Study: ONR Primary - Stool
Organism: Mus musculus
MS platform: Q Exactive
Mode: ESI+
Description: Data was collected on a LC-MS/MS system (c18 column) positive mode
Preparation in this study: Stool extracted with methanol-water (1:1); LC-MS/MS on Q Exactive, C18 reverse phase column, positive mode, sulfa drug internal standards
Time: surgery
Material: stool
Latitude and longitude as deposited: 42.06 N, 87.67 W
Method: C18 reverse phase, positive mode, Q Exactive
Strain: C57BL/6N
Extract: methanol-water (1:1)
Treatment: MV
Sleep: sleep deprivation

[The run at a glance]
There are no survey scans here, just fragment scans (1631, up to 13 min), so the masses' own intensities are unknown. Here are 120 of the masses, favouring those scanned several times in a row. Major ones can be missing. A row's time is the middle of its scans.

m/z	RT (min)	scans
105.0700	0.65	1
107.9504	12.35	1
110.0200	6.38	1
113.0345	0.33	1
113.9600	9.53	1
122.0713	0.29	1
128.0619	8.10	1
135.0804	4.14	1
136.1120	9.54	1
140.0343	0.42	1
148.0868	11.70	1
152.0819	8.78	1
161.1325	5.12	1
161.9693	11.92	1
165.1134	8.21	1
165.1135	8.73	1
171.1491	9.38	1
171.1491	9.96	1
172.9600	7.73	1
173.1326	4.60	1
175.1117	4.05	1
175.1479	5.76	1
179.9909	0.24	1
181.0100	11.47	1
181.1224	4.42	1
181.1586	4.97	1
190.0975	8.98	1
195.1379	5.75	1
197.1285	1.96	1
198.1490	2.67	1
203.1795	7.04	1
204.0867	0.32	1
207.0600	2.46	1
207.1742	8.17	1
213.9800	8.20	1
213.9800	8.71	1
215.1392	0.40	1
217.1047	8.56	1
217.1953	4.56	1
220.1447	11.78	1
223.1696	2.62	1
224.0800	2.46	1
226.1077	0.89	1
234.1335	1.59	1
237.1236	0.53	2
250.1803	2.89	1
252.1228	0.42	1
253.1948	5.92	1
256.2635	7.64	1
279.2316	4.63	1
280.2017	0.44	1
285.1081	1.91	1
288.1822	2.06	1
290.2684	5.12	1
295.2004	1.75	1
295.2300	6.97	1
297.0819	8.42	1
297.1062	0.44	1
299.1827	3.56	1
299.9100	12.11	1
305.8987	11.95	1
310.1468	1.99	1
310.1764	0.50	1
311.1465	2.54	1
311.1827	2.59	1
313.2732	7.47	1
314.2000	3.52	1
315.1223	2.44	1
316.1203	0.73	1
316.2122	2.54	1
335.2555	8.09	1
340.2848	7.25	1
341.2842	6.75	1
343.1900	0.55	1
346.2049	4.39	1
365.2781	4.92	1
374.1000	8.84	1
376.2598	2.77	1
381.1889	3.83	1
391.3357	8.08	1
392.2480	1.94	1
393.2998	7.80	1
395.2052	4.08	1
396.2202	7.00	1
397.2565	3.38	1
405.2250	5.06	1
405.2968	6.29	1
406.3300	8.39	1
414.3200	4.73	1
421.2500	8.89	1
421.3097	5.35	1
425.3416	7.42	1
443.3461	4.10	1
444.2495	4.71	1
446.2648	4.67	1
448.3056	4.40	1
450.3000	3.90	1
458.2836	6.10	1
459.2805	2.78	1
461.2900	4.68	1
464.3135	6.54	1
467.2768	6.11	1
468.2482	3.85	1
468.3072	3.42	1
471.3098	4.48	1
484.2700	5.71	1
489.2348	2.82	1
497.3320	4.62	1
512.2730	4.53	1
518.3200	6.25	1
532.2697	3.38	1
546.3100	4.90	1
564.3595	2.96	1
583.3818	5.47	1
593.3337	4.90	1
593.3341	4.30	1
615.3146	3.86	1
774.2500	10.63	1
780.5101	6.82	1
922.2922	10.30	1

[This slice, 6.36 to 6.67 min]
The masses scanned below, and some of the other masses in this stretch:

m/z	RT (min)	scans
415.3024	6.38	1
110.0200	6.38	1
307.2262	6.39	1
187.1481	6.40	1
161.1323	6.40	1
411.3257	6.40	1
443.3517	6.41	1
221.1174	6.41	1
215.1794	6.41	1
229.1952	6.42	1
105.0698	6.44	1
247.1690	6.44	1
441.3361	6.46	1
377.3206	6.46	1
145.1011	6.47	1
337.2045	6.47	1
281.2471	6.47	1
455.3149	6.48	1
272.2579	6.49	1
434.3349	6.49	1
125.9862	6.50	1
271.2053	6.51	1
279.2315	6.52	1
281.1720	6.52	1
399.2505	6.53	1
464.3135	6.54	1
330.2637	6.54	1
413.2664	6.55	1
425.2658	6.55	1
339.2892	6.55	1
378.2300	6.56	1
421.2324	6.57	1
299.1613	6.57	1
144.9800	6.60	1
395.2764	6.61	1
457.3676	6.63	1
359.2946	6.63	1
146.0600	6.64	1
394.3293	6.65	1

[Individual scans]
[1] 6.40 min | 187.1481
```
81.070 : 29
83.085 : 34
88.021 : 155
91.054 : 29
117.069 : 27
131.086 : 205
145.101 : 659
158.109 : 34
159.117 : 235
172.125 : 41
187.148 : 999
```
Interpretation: The ion is C14H19+. Estimated probability 1.00.
Peaks: 81.070 C6H9+ | 83.085 C6H11+ | 91.054 C7H7+ loss of C7H12 | 117.069 C9H9+ loss of C5H10 | 131.086 C10H11+ loss of C4H8 | 145.101 C11H13+ loss of C3H6 | 159.117 C12H15+ loss of C2H4 | 187.148 C14H19+ precursor

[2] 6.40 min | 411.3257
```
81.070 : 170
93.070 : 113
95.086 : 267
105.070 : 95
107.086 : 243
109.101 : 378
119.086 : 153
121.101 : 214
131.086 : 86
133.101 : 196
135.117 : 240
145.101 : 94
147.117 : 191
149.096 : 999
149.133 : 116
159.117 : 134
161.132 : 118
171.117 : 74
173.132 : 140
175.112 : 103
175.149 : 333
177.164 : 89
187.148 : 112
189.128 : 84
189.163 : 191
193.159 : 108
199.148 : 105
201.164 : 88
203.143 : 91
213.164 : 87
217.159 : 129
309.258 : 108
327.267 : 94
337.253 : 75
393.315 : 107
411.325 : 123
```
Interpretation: The ion is C28H43O2+. Estimated probability 0.99.
Peaks: 81.070 C6H9+ | 93.070 C7H9+ | 95.086 C7H11+ | 105.070 C8H9+ | 107.086 C8H11+ | 109.101 C8H13+ | 119.086 C9H11+ | 121.101 C9H13+ | 131.086 C10H11+ | 133.101 C10H13+ | 135.117 C10H15+ | 145.101 C11H13+ | 147.117 C11H15+ | 149.096 C10H13O+ | 149.133 C11H17+ | 159.117 C12H15+ | 161.132 C12H17+ | 171.117 C13H15+ | 173.132 C13H17+ | 175.112 C12H15O+ | 175.149 C13H19+ | 177.164 C13H21+ | 187.148 C14H19+ | 189.128 C13H17O+ | 189.163 C14H21+ | 193.159 C13H21O+ | 199.148 C15H19+ | 201.164 C15H21+ | 203.143 C14H19O+ | 213.164 C16H21+ | 217.159 C15H21O+ | 309.258 C23H33+ | 327.267 C23H35O+ loss of C5H8O | 337.253 C24H33O+ loss of C4H10O | 393.315 C28H41O+ loss of H2O | 411.325 C28H43O2+ precursor

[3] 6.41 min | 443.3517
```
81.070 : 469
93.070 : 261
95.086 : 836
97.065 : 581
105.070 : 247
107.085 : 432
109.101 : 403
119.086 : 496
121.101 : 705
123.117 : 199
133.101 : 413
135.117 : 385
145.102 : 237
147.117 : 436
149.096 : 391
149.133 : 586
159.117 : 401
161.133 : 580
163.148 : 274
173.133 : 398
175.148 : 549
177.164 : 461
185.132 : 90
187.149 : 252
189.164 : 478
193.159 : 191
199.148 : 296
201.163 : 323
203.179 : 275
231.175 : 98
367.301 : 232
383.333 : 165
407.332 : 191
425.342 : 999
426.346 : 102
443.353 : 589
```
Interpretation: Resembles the [M+H]+ spectrum of 22-Hydoxy-2-hopen-1-one (CC(C)(O)C1CCC2(C)C1CCC1(C)C2CCC2C3(C)C(=O)C=CC(C)(C)C3CCC21C, m/z 441.3727); the precursor differs by +O -CH2. That gives C29H46O3 ([M+H]+). The formula is firmer than the structure.
Peaks: 81.070 C6H9+ | 93.070 C7H9+ | 95.086 C7H11+ | 97.065 C6H9O+ | 105.070 C8H9+ | 107.085 C8H11+ | 109.101 C8H13+ | 119.086 C9H11+ | 121.101 C9H13+ | 123.117 C9H15+ | 133.101 C10H13+ | 135.117 C10H15+ | 145.102 C11H13+ | 147.117 C11H15+ | 149.096 C10H13O+ | 149.133 C11H17+ | 159.117 C12H15+ | 161.133 C12H17+ | 163.148 C12H19+ | 173.133 C13H17+ | 175.148 C13H19+ | 177.164 C13H21+ | 187.149 C14H19+ | 189.164 C14H21+ | 193.159 C13H21O+ | 199.148 C15H19+ | 201.163 C15H21+ | 203.179 C15H23+ | 367.301 C26H39O+ loss of C3H8O2 | 407.332 C29H43O+ loss of 2 H2O | 425.342 C29H45O2+ loss of H2O | 443.353 C29H47O3+ precursor

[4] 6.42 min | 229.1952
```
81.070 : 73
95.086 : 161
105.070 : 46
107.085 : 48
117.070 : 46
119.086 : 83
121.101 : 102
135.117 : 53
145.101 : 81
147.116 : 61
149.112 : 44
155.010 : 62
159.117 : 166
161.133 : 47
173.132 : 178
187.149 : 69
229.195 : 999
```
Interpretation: The ion is C17H25+. Estimated probability 0.99.
Peaks: 81.070 C6H9+ | 95.086 C7H11+ | 105.070 C8H9+ | 107.085 C8H11+ | 117.070 C9H9+ | 119.086 C9H11+ | 121.101 C9H13+ | 135.117 C10H15+ loss of C7H10 | 145.101 C11H13+ loss of C6H12 | 147.116 C11H15+ loss of C6H10 | 159.117 C12H15+ loss of C5H10 | 161.133 C12H17+ loss of C5H8 | 173.132 C13H17+ loss of C4H8 | 187.149 C14H19+ loss of C3H6 | 229.195 C17H25+ precursor

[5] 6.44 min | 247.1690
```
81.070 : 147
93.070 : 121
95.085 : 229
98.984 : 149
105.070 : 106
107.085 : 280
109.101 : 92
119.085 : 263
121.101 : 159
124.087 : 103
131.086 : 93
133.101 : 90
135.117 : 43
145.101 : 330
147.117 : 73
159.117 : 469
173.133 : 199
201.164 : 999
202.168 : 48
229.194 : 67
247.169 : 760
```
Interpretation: The ion is C16H23O2+. Estimated probability 1.00.
Peaks: 81.070 C6H9+ | 93.070 C7H9+ | 95.085 C7H11+ | 105.070 C8H9+ | 107.085 C8H11+ | 109.101 C8H13+ | 119.085 C9H11+ | 121.101 C9H13+ | 131.086 C10H11+ | 133.101 C10H13+ | 135.117 C10H15+ | 145.101 C11H13+ | 147.117 C11H15+ | 159.117 C12H15+ loss of C4H8O2 | 173.133 C13H17+ loss of C3H6O2 | 201.164 C15H21+ loss of CH2O2 | 247.169 C16H23O2+ precursor

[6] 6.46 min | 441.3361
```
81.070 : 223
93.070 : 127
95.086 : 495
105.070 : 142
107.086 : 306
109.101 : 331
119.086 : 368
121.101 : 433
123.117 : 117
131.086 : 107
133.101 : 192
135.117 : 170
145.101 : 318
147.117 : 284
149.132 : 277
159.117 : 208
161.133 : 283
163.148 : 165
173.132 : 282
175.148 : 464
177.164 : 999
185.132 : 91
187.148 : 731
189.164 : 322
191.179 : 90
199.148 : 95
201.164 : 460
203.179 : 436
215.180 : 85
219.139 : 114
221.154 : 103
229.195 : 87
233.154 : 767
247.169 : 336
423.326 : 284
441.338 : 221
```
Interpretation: Level 3: related to the [M+H]+ ion of Betulonic acid, C=C(C)C1CCC2(C(=O)O)CCC3(C)C(CCC4C5(C)CCC(=O)C(C)(C)C5CCC43C)C12, with -CH2 (-14.0157 Da). Likely C29H44O3, observed as [M+H]+. Suggests one CH2 fewer (demethylated form or lower homolog). Treat the relationship as a lead only.
Peaks: 81.070 C6H9+ | 93.070 C7H9+ | 95.086 C7H11+ | 105.070 C8H9+ | 107.086 C8H11+ | 109.101 C8H13+ | 119.086 C9H11+ | 121.101 C9H13+ | 123.117 C9H15+ | 131.086 C10H11+ | 133.101 C10H13+ | 135.117 C10H15+ | 145.101 C11H13+ | 147.117 C11H15+ | 149.132 C11H17+ | 159.117 C12H15+ | 161.133 C12H17+ | 163.148 C12H19+ | 173.132 C13H17+ | 175.148 C13H19+ | 177.164 C13H21+ | 185.132 C14H17+ | 187.148 C14H19+ | 189.164 C14H21+ | 191.179 C14H23+ | 199.148 C15H19+ | 201.164 C15H21+ | 203.179 C15H23+ | 215.180 C16H23+ | 219.139 C14H19O2+ | 233.154 C15H21O2+ | 423.326 C29H43O2+ loss of H2O | 441.338 C29H45O3+ precursor

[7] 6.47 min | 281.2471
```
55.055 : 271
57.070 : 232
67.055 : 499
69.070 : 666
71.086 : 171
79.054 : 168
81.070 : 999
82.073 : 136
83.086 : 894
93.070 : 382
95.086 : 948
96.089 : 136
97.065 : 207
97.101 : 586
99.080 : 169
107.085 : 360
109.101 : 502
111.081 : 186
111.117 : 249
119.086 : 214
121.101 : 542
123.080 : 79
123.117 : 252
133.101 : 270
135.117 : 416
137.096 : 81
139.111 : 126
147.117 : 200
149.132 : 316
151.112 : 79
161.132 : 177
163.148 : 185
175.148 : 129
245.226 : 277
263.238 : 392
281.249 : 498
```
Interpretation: The ion is C18H33O2+. Estimated probability 1.00. Class: Fatty Acyls.
Peaks: 55.055 C4H7+ | 57.070 C4H9+ | 67.055 C5H7+ | 69.070 C5H9+ | 71.086 C5H11+ | 79.054 C6H7+ | 81.070 C6H9+ | 83.086 C6H11+ | 93.070 C7H9+ | 95.086 C7H11+ | 97.065 C6H9O+ | 97.101 C7H13+ | 99.080 C6H11O+ | 107.085 C8H11+ | 109.101 C8H13+ | 111.081 C7H11O+ | 111.117 C8H15+ | 119.086 C9H11+ | 121.101 C9H13+ | 123.080 C8H11O+ | 123.117 C9H15+ | 133.101 C10H13+ | 135.117 C10H15+ | 137.096 C9H13O+ | 139.111 C9H15O+ | 147.117 C11H15+ | 149.132 C11H17+ | 151.112 C10H15O+ | 163.148 C12H19+ | 245.226 C18H29+ loss of 2 H2O | 263.238 C18H31O+ loss of H2O | 281.249 C18H33O2+ precursor

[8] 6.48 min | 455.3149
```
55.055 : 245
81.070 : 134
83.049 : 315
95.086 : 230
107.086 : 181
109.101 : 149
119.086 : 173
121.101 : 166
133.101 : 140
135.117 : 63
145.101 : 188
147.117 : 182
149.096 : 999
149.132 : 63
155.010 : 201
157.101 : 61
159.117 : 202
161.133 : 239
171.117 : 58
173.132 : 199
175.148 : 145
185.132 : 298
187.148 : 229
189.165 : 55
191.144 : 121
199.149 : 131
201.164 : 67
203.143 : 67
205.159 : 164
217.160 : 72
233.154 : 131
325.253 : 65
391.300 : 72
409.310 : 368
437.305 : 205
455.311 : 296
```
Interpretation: Ion C29H43O4+, likely [M+H]+ of C29H42O4; structure open. Estimated probability 0.83.
Peaks: 55.055 C4H7+ | 81.070 C6H9+ | 83.049 C5H7O+ | 95.086 C7H11+ | 107.086 C8H11+ | 109.101 C8H13+ | 119.086 C9H11+ | 121.101 C9H13+ | 133.101 C10H13+ | 135.117 C10H15+ | 145.101 C11H13+ | 147.117 C11H15+ | 149.096 C10H13O+ | 149.132 C11H17+ | 157.101 C12H13+ | 159.117 C12H15+ | 161.133 C12H17+ | 171.117 C13H15+ | 173.132 C13H17+ | 175.148 C13H19+ | 185.132 C14H17+ | 187.148 C14H19+ | 189.165 C14H21+ | 191.144 C13H19O+ | 199.149 C15H19+ | 201.164 C15H21+ | 203.143 C14H19O+ | 205.159 C14H21O+ | 217.160 C15H21O+ | 233.154 C15H21O2+ | 325.253 C23H33O+ | 391.300 C28H39O+ loss of CH2O2 + H2O | 409.310 C28H41O2+ loss of CH2O2 | 437.305 C29H41O3+ loss of H2O | 455.311 C29H43O4+ precursor

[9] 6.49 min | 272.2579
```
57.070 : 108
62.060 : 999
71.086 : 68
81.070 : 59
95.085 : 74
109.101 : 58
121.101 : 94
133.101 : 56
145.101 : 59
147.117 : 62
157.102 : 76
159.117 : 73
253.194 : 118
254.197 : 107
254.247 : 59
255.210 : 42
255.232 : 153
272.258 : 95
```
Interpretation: N-acylethanolamine; NAE 14:0; C16H33NO2; [M+H]+.
Peaks: 57.070 C4H9+ | 62.060 C2H8NO+ | 71.086 C5H11+ | 81.070 C6H9+ | 95.085 C7H11+ | 109.101 C8H13+ | 121.101 C9H13+ | 133.101 C10H13+ | 147.117 C11H15+ | 254.247 C16H32NO+ loss of H2O | 255.232 C16H31O2+ loss of NH3 | 272.258 C16H34NO2+ precursor

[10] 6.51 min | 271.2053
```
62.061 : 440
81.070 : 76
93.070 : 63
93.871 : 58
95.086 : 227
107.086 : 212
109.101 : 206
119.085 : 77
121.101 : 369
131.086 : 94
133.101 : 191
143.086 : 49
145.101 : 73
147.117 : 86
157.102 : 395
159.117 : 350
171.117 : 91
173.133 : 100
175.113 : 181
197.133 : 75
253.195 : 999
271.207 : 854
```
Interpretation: The ion is C19H27O+. Estimated probability 1.00. Class: Steroids and steroid derivatives.
Peaks: 81.070 C6H9+ | 93.070 C7H9+ | 95.086 C7H11+ | 107.086 C8H11+ | 109.101 C8H13+ | 119.085 C9H11+ | 121.101 C9H13+ | 131.086 C10H11+ | 133.101 C10H13+ | 143.086 C11H11+ | 145.101 C11H13+ | 147.117 C11H15+ | 157.102 C12H13+ | 159.117 C12H15+ | 171.117 C13H15+ | 173.133 C13H17+ loss of C6H10O | 175.113 C12H15O+ loss of C7H12 | 197.133 C15H17+ loss of C4H10O | 253.195 C19H25+ loss of H2O | 271.207 C19H27O+ precursor

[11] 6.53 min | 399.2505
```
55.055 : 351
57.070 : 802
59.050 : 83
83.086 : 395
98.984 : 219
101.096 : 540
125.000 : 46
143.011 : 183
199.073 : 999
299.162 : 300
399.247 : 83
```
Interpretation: Tri(butoxyethyl)phosphate, CCCCOCCOP(=O)(OCCOCCCC)OCCOCCCC; C18H39O7P, [M+H]+. No standard was run. Estimated probability 0.97. Class: Organic phosphoric acids and derivatives.
Peaks: 55.055 C4H7+ | 57.070 C4H9+ from *CCCC | 59.050 C3H7O+ | 83.086 C6H11+ | 98.984 H4O4P+ | 101.096 C6H13O+ from *CCOCCCC | 125.000 C2H6O4P+ | 143.011 C2H8O5P+ | 199.073 C6H16O5P+ | 299.162 C12H28O6P+ from *OP(=O)(OCCOCCCC)OCCOCCCC | 399.247 C18H40O7P+ precursor
Possible structures for C18H39O7P [M+H]+ (probability): 97% Tri(butoxyethyl)phosphate, CCCCOCCOP(=O)(OCCOCCCC)OCCOCCCC | 3% other

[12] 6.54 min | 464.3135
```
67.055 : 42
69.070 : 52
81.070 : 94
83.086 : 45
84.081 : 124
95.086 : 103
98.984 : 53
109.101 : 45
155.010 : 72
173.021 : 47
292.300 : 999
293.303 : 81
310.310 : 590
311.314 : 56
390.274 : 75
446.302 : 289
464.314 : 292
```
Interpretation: Ion C23H47NO6P+, likely [M+H]+ of C23H46NO6P; structure open. Estimated probability 0.98. Class: Glycerophospholipids.
Peaks: 67.055 C5H7+ | 69.070 C5H9+ | 81.070 C6H9+ | 83.086 C6H11+ | 84.081 C5H10N+ | 95.086 C7H11+ | 98.984 H4O4P+ | 109.101 C8H13+ | 155.010 C3H8O5P+ | 173.021 C3H10O6P+ | 292.300 C20H38N+ | 310.310 C20H40NO+ | 446.302 C23H45NO5P+ loss of H2O | 464.314 C23H47NO6P+ precursor
Possible structures for C23H46NO6P [M+H]+ (probability): 13% CCCCCC=CCC=CCCCCCCCCNCCOP(=O)(O)OCC(O)CO (in silico) | 87% other

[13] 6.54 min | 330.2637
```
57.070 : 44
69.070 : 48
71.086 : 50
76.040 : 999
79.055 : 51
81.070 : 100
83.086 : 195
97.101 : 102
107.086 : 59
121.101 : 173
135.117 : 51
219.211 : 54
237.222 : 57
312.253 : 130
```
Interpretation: Level 2: 3-hydroxyhexadecanoyl glycine | C18H35NO4 | [M+H]+ | CCCCCCCCCCCCCC(O)CC(=O)NCC(=O)O Chain isomers are possible. (Organic acids and derivatives / Carboxylic acids and derivatives).
Peaks: 57.070 C4H9+ | 69.070 C5H9+ | 71.086 C5H11+ | 76.040 C2H6NO2+ | 79.055 C6H7+ | 81.070 C6H9+ | 83.086 C6H11+ | 97.101 C7H13+ | 107.086 C8H11+ | 121.101 C9H13+ | 135.117 C10H15+ | 219.211 C16H27+ | 237.222 C16H29O+ loss of C2H7NO3 | 312.253 C18H34NO3+ loss of H2O

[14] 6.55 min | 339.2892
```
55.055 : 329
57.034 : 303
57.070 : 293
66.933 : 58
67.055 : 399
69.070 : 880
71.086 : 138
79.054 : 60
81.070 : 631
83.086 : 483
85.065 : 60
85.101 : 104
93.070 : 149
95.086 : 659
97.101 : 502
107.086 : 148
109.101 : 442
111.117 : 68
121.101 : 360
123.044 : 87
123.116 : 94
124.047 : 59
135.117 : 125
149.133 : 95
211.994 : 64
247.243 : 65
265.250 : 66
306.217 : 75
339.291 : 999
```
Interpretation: Ion C21H39O3+, likely [M+H-H2O]+ of C21H40O4; structure open. Estimated probability 0.98. Class: Glycerolipids.
Peaks: 55.055 C4H7+ | 57.034 C3H5O+ | 57.070 C4H9+ | 67.055 C5H7+ | 69.070 C5H9+ | 71.086 C5H11+ | 79.054 C6H7+ | 81.070 C6H9+ | 83.086 C6H11+ | 85.065 C5H9O+ | 85.101 C6H13+ | 93.070 C7H9+ | 95.086 C7H11+ | 97.101 C7H13+ | 107.086 C8H11+ | 109.101 C8H13+ | 111.117 C8H15+ | 121.101 C9H13+ | 123.044 C7H7O2+ | 123.116 C9H15+ | 135.117 C10H15+ | 149.133 C11H17+ | 339.291 C21H39O3+ precursor

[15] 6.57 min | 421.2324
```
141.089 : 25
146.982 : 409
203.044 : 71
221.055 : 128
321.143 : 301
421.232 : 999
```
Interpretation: Elutes with scan 11, and the two masses fit one molecule, C18H39O7P, as [M+H]+ there and [M+Na]+ here. That would make the ion C18H39NaO7P+.
Peaks: 141.089 C6H14NaO2+ | 146.982 C2H5NaO4P+ | 203.044 C6H13NaO4P+ | 221.055 C6H15NaO5P+ | 321.143 C12H27NaO6P+ | 421.232 C18H39NaO7P+ precursor
Possible structures for C18H39O7P [M+Na]+ (probability): 17% Tri(butoxyethyl)phosphate, CCCCOCCOP(=O)(OCCOCCCC)OCCOCCCC | 83% other

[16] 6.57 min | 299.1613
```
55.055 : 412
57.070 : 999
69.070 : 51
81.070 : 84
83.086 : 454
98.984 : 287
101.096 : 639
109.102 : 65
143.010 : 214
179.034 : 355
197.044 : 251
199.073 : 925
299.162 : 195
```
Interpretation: Putatively Bis(2-butoxyethyl) hydrogen phosphate (C12H27O6P, [M+H]+): CCCCOCCOP(=O)(O)OCCOCCCC.
Peaks: 55.055 C4H7+ | 57.070 C4H9+ from *CCCC | 83.086 C6H11+ | 98.984 H4O4P+ | 101.096 C6H13O+ from *CCOCCCC | 143.010 C2H8O5P+ | 199.073 C6H16O5P+ from *OP(=O)(O)OCCOCCCC | 299.162 C12H28O6P+ precursor

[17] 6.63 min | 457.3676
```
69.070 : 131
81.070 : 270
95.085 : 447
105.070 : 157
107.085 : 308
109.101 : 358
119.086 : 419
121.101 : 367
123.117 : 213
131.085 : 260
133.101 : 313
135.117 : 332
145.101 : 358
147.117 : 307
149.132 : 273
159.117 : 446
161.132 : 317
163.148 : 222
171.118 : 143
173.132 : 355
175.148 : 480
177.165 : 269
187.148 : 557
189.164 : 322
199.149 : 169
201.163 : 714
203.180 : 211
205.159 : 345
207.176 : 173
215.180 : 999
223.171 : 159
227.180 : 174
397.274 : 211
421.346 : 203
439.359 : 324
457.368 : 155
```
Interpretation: Ion C30H49O3+, likely [M+H]+ of C30H48O3; structure open. Estimated probability 0.75. Class: Prenol lipids.
Peaks: 69.070 C5H9+ | 81.070 C6H9+ | 95.085 C7H11+ | 105.070 C8H9+ | 107.085 C8H11+ | 109.101 C8H13+ | 119.086 C9H11+ | 121.101 C9H13+ | 123.117 C9H15+ | 131.085 C10H11+ | 133.101 C10H13+ | 135.117 C10H15+ | 145.101 C11H13+ | 147.117 C11H15+ | 149.132 C11H17+ | 159.117 C12H15+ | 161.132 C12H17+ | 163.148 C12H19+ | 171.118 C13H15+ | 173.132 C13H17+ | 175.148 C13H19+ | 177.165 C13H21+ | 187.148 C14H19+ | 189.164 C14H21+ | 201.163 C15H21+ | 203.180 C15H23+ | 205.159 C14H21O+ | 215.180 C16H23+ | 227.180 C17H23+ | 421.346 C30H45O+ loss of 2 H2O | 457.368 C30H49O3+ precursor

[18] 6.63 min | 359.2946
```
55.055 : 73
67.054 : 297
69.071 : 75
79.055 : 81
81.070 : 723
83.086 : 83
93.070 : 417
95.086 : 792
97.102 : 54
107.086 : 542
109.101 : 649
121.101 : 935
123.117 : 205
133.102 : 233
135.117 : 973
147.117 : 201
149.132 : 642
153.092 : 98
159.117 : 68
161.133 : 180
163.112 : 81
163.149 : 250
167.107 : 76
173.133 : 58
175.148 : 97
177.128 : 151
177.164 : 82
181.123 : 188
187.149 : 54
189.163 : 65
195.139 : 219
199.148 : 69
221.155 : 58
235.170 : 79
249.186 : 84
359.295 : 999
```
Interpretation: Neutral formula C24H40O3 ([M+H-H2O]+); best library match Lithocholic acid, SMILES CC(CCC(=O)O)C1CCC2C3CCC4CC(O)CCC4(C)C3CCC12C. Stereochemistry is not determined. Class: Lipids and lipid-like molecules > Steroids and steroid derivatives.
Peaks: 55.055 C4H7+ | 67.054 C5H7+ | 69.071 C5H9+ | 79.055 C6H7+ | 81.070 C6H9+ | 83.086 C6H11+ | 93.070 C7H9+ | 95.086 C7H11+ | 97.102 C7H13+ | 107.086 C8H11+ | 109.101 C8H13+ | 121.101 C9H13+ | 123.117 C9H15+ | 133.102 C10H13+ | 135.117 C10H15+ | 147.117 C11H15+ | 149.132 C11H17+ | 153.092 C9H13O2+ | 159.117 C12H15+ | 161.133 C12H17+ | 163.112 C11H15O+ | 163.149 C12H19+ | 167.107 C10H15O2+ | 175.148 C13H19+ | 177.128 C12H17O+ | 177.164 C13H21+ | 181.123 C11H17O2+ | 189.163 C14H21+ | 195.139 C12H19O2+ | 221.155 C14H21O2+ | 235.170 C15H23O2+ | 359.295 C24H39O2+ precursor

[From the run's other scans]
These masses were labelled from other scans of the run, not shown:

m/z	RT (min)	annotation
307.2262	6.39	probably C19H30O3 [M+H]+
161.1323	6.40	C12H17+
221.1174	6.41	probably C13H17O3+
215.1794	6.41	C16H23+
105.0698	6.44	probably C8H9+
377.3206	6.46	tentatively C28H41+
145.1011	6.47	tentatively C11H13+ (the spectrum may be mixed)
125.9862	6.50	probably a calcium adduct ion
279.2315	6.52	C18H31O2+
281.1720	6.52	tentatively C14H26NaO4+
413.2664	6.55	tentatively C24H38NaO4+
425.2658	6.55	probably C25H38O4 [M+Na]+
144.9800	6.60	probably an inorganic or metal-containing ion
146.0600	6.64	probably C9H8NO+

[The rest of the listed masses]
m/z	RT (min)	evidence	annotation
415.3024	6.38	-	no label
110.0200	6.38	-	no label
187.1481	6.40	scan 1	C14H19+
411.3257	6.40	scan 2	C28H43O2+
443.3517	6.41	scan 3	probably C29H46O3 [M+H]+
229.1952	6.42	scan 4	C17H25+
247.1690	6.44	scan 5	C16H23O2+
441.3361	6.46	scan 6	probably C29H44O3 [M+H]+
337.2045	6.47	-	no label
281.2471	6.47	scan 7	C18H33O2+
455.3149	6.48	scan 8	probably C29H42O4 [M+H]+
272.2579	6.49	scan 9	NAE 14:0, C16H33NO2 [M+H]+
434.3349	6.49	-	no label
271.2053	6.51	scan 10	C19H27O+
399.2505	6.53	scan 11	Tri(butoxyethyl)phosphate, C18H39O7P [M+H]+, usually a lab contaminant
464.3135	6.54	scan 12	probably C23H46NO6P [M+H]+
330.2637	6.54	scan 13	putatively 3-hydroxyhexadecanoyl glycine or an isomer, C18H35NO4 [M+H]+
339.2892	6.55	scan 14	probably C21H40O4 [M+H-H2O]+
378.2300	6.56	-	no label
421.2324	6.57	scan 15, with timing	probably [M+Na]+ of the molecule that gives 399.2505 (Tri(butoxyethyl)phosphate), usually a lab contaminant
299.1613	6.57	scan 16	putatively Bis(2-butoxyethyl) hydrogen phosphate, C12H27O6P [M+H]+, usually a lab contaminant
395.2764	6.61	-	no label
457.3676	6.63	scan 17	probably C30H48O3 [M+H]+
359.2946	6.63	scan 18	putatively Lithocholic acid, C24H40O3 [M+H-H2O]+
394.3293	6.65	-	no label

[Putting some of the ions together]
- At 6.53 min, 2 masses probably come from one molecule, Tri(butoxyethyl)phosphate (C18H39O7P), usually a lab contaminant: 399.2505 [M+H]+ and 421.2324 [M+Na]+.